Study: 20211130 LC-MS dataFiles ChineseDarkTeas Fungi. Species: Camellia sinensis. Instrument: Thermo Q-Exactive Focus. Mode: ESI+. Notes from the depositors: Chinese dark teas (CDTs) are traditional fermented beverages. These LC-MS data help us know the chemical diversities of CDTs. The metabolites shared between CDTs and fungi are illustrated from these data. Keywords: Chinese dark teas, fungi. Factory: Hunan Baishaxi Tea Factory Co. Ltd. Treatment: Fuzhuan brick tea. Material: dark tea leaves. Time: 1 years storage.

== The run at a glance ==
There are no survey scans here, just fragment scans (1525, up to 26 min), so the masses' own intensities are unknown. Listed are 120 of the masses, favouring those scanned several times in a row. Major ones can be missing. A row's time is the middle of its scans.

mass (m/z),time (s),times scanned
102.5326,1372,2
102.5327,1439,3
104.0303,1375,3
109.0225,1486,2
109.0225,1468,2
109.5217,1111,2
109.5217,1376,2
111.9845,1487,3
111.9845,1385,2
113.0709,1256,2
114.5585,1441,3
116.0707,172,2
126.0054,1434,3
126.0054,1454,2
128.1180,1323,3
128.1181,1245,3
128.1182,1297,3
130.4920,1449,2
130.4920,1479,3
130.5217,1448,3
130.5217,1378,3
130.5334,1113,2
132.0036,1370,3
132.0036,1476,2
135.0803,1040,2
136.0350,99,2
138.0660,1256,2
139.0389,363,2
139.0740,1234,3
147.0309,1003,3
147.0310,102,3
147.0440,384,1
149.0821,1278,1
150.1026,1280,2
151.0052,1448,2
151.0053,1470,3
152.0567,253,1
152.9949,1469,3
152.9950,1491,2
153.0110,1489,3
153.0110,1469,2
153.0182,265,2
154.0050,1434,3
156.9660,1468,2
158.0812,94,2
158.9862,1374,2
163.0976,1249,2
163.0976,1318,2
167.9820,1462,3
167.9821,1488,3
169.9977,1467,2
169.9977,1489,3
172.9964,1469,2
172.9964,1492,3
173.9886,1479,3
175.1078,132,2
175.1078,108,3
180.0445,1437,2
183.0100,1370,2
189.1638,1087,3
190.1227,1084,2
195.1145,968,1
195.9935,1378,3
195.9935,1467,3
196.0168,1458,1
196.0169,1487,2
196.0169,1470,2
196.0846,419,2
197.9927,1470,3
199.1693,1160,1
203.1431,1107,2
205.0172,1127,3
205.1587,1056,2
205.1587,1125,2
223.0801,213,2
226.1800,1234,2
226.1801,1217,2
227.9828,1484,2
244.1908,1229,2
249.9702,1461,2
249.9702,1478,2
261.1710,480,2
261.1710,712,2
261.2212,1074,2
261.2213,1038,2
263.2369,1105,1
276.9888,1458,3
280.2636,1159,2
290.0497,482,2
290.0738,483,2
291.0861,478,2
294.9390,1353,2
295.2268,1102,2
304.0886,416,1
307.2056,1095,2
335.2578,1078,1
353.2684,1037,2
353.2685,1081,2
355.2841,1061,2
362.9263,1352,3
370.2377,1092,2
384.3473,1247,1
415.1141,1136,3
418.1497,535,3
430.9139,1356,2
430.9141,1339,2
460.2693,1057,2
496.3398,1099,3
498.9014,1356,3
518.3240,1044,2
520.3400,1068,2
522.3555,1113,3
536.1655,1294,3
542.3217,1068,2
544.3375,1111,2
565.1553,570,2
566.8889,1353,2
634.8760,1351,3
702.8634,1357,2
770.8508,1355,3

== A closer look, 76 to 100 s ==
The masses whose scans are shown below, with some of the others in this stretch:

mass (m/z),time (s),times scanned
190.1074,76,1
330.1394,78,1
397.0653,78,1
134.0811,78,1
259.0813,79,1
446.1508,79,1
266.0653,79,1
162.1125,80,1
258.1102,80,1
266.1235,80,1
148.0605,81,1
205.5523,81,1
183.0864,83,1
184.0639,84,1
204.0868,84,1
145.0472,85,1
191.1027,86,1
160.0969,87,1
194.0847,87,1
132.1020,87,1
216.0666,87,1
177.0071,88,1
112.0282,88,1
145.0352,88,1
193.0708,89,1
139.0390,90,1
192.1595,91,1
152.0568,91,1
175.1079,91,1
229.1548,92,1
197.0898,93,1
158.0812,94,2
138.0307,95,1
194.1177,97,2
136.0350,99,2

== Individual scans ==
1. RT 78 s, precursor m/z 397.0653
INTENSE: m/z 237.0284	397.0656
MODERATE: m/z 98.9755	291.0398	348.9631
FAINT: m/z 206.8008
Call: Likely calcium adduct ion: CaC12H21O12+. A better scan would help confirm this. Estimated probability 0.76.

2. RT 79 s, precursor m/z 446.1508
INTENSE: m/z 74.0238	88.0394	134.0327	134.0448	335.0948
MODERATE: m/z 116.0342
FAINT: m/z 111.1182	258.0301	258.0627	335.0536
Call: By mass alone: 116.0342 C4H6NO3+, 88.0394 C3H6NO2+, 74.0238 C2H4NO2+.

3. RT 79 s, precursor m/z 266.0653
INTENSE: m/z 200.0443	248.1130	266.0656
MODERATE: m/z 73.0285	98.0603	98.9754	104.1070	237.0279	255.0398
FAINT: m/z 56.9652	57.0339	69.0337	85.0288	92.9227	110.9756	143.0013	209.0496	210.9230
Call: By mass alone: 98.0603 C5H8NO+, 85.0288 C4H5O2+, 73.0285 C3H5O2+, 69.0337 C4H5O+, 57.0339 C3H5O+.

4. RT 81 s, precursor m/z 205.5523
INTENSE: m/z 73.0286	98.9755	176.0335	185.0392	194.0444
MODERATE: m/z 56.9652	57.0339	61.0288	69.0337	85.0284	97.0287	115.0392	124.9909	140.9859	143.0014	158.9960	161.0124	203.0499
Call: Unknown.

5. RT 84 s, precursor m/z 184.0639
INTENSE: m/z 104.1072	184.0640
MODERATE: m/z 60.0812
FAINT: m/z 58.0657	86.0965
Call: Likely choline sulfate, C[N+](C)(C)CCOS(=O)(=O)[O-] (C5H13NO4S, [M+H]+). Estimated probability 0.82.
Peak assignments: 184.0640 = C5H14NO4S+ (precursor); 104.1072 = C5H14NO+ choline; 86.0965 = C5H12N+ loss of H2O4S; 60.0812 = C3H10N+ protonated trimethylamine
Ranked candidates for C5H13NO4S [M+H]+: 0.82 choline sulfate, C[N+](C)(C)CCOS(=O)(=O)[O-]; 0.18 other

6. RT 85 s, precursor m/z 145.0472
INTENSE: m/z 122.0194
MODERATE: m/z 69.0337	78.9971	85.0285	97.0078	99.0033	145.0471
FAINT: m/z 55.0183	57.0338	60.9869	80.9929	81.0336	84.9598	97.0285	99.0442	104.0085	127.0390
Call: Ion formula C4H10NaO4+; adduct and structure open. Some main peaks are unassigned, so the spectrum may be mixed.

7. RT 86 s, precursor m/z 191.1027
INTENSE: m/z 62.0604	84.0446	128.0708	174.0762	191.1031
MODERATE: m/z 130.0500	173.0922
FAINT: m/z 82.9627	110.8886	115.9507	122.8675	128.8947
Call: [M+H]+ of C7H14N2O4; best candidate, uncertain: n5-(2-hydroxyethyl)-l-glutamine, NC(CCC(=O)NCCO)C(=O)O. Estimated probability 0.64.
Peak assignments: 191.1031 = C7H15N2O4+ (precursor); 174.0762 = C7H12NO4+ loss of NH3; 173.0922 = C7H13N2O3+ loss of H2O; 130.0500 = C5H8NO3+ loss of C2H7NO; 128.0708 = C6H10NO2+ loss of CH5NO2; 84.0446 = C4H6NO+; 62.0604 = C2H8NO+
Ranked candidates for C7H14N2O4 [M+H]+: 0.64 n5-(2-hydroxyethyl)-l-glutamine, NC(CCC(=O)NCCO)C(=O)O; 0.12 2-amino-5-(2-aminoethoxy)-5-oxopentanoic acid, NCCOC(=O)CCC(N)C(=O)O; 0.24 other

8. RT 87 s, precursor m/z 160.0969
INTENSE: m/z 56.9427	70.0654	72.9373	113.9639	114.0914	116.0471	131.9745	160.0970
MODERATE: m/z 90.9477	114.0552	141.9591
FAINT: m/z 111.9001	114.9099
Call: C7H14NO3+; most likely C7H13NO3 as [M+H]+. No structure assigned.

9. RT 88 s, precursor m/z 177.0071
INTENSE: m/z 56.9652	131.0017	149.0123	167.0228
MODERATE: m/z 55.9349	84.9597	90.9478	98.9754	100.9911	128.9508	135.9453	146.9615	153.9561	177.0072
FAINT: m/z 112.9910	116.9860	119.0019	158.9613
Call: Reads as metal adduct ion. Estimated probability 0.85.

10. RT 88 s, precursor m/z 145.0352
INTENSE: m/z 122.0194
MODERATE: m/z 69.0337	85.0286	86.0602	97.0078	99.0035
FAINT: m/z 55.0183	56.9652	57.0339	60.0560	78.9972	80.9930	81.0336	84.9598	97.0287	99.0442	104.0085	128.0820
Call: By mass alone: 85.0286 C4H5O2+, 69.0337 C4H5O+.

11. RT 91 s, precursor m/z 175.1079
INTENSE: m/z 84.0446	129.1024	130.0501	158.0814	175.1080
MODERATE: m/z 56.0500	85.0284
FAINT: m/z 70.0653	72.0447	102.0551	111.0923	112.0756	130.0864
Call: Likely Theanine, CCNC(=O)CCC(N)C(=O)O (C7H14N2O3, [M+H]+). Estimated probability 0.88.
Peak assignments: 175.1080 = C7H15N2O3+ (precursor); 158.0814 = C7H12NO3+ loss of NH3; 130.0501 = C5H8NO3+ loss of C2H7N; 129.1024 = C6H13N2O+ loss of CH2O2; 85.0284 = C4H5O2+ loss of C3H10N2O; 84.0446 = C4H6NO+ loss of C3H9NO2; 56.0500 = C3H6N+
Ranked candidates for C7H14N2O3 [M+H]+: 0.88 Theanine, CCNC(=O)CCC(N)C(=O)O; 0.12 other

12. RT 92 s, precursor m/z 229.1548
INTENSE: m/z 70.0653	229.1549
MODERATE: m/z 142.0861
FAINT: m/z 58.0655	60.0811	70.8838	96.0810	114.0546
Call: [M]+ of C11H21N2O3; a weak lead is Tmap, CC(C(=O)N1CCCC1C(=O)[O-])[N+](C)(C)C or something close to it. Estimated probability 0.51.
Peak assignments: 229.1549 = C11H21N2O3+ (precursor); 142.0861 = C7H12NO2+ loss of C4H9NO; 114.0546 = C5H8NO2+; 96.0810 = C6H10N+; 70.0653 = C4H8N+; 60.0811 = C3H10N+; 58.0655 = C3H8N+
Ranked candidates for C11H20N2O3 [M]+: 0.44 Tmap, CC(C(=O)N1CCCC1C(=O)[O-])[N+](C)(C)C; 0.56 other

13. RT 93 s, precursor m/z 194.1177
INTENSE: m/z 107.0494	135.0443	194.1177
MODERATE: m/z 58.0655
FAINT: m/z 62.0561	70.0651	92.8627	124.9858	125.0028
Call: [M]+ of C11H16NO2; a weak lead is (4-carboxyphenyl)methyl-trimethylazanium, C[N+](C)(C)Cc1ccc(C(=O)O)cc1 or something close to it. Estimated probability 0.52.
Peak assignments: 194.1177 = C11H16NO2+ (precursor); 135.0443 = C8H7O2+ loss of C3H9N; 107.0494 = C7H7O+ loss of C4H9NO; 58.0655 = C3H8N+
Ranked candidates for C11H16NO2 [M]+: 0.34 (4-carboxyphenyl)methyl-trimethylazanium, C[N+](C)(C)Cc1ccc(C(=O)O)cc1; 0.06 (3-carboxyphenyl)methyl-trimethylazanium, C[N+](C)(C)Cc1cccc(C(=O)O)c1; 0.60 other

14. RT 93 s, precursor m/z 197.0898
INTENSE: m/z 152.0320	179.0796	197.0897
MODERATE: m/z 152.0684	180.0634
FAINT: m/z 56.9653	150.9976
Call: Elutes with scan 11, and together they fit one molecule, C7H14N2O3, as [M+H]+ there and [M+Na]+ here. Likely Theanine, CCNC(=O)CCC(N)C(=O)O or a close isomer (C7H14N2O3, [M+Na]+). Estimated probability 0.83.
Peak assignments: 197.0897 = C7H14N2NaO3+ (precursor); 180.0634 = C7H11NNaO3+ loss of NH3; 179.0796 = C7H12N2NaO2+ loss of H2O; 152.0684 = C6H11NNaO2+ loss of CH3NO; 152.0320 = C5H7NNaO3+ loss of C2H7N
Ranked candidates for C7H14N2O3 [M+Na]+: 0.45 Theanine, CCNC(=O)CCC(N)C(=O)O; 0.55 other

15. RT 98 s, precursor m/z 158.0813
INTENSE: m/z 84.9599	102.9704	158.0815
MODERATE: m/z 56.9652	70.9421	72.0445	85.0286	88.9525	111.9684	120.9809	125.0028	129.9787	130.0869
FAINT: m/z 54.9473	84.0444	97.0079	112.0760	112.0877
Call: Appears at about the same time as scan 11, and together they fit one molecule, C7H14N2O3, as [M+H]+ there and [M+H-NH3]+ here. The ion is then C7H12NO3+.

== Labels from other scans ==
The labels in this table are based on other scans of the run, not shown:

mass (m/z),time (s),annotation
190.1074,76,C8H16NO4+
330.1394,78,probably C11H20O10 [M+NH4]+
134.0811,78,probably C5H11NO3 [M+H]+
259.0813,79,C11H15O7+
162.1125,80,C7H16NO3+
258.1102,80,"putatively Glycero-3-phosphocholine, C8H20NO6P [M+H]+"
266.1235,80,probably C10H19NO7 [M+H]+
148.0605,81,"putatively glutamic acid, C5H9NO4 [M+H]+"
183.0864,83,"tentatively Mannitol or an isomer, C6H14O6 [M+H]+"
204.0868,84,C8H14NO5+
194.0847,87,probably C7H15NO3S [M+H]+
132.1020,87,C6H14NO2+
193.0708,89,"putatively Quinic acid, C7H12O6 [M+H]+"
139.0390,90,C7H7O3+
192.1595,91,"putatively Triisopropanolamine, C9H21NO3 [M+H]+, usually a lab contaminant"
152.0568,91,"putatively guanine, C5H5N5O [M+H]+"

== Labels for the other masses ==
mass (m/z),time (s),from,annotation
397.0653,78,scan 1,probably a calcium adduct ion
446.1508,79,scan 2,unknown
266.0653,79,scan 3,unknown
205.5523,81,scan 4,unknown
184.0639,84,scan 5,"likely choline sulfate, C5H13NO4S [M+H]+"
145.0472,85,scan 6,probably C4H10NaO4+ (the spectrum may be mixed)
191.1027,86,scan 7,"tentatively n5-(2-hydroxyethyl)-l-glutamine, C7H14N2O4 [M+H]+"
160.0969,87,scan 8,probably C7H13NO3 [M+H]+
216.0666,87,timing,probably [M+Na]+ of the molecule that gives 194.0847 (C7H15NO3S)
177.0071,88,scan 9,probably a metal adduct ion
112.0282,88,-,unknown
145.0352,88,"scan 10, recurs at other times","unknown (perhaps background, or a peak's tail)"
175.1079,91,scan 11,"likely Theanine, C7H14N2O3 [M+H]+"
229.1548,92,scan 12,"tentatively Tmap or an isomer, C11H21N2O3 [M]+"
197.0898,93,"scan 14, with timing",probably [M+Na]+ of the molecule that gives 175.1079 (likely Theanine)
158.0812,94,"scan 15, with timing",probably [M+H-NH3]+ of the molecule that gives 175.1079 (likely Theanine)
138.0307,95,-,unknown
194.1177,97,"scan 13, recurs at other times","tentatively (4-carboxyphenyl)methyl-trimethylazanium or an isomer, C11H16NO2 [M]+, usually a lab contaminant (perhaps background, or a peak's tail)"
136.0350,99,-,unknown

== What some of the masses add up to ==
- At 87 s, 2 masses probably come from one molecule, C7H15NO3S: 194.0847 [M+H]+ and 216.0666 [M+Na]+.
- At 91 s, 3 masses probably come from one molecule, likely Theanine (C7H14N2O3): 175.1079 [M+H]+, 197.0898 [M+Na]+ and 158.0812 [M+H-NH3]+.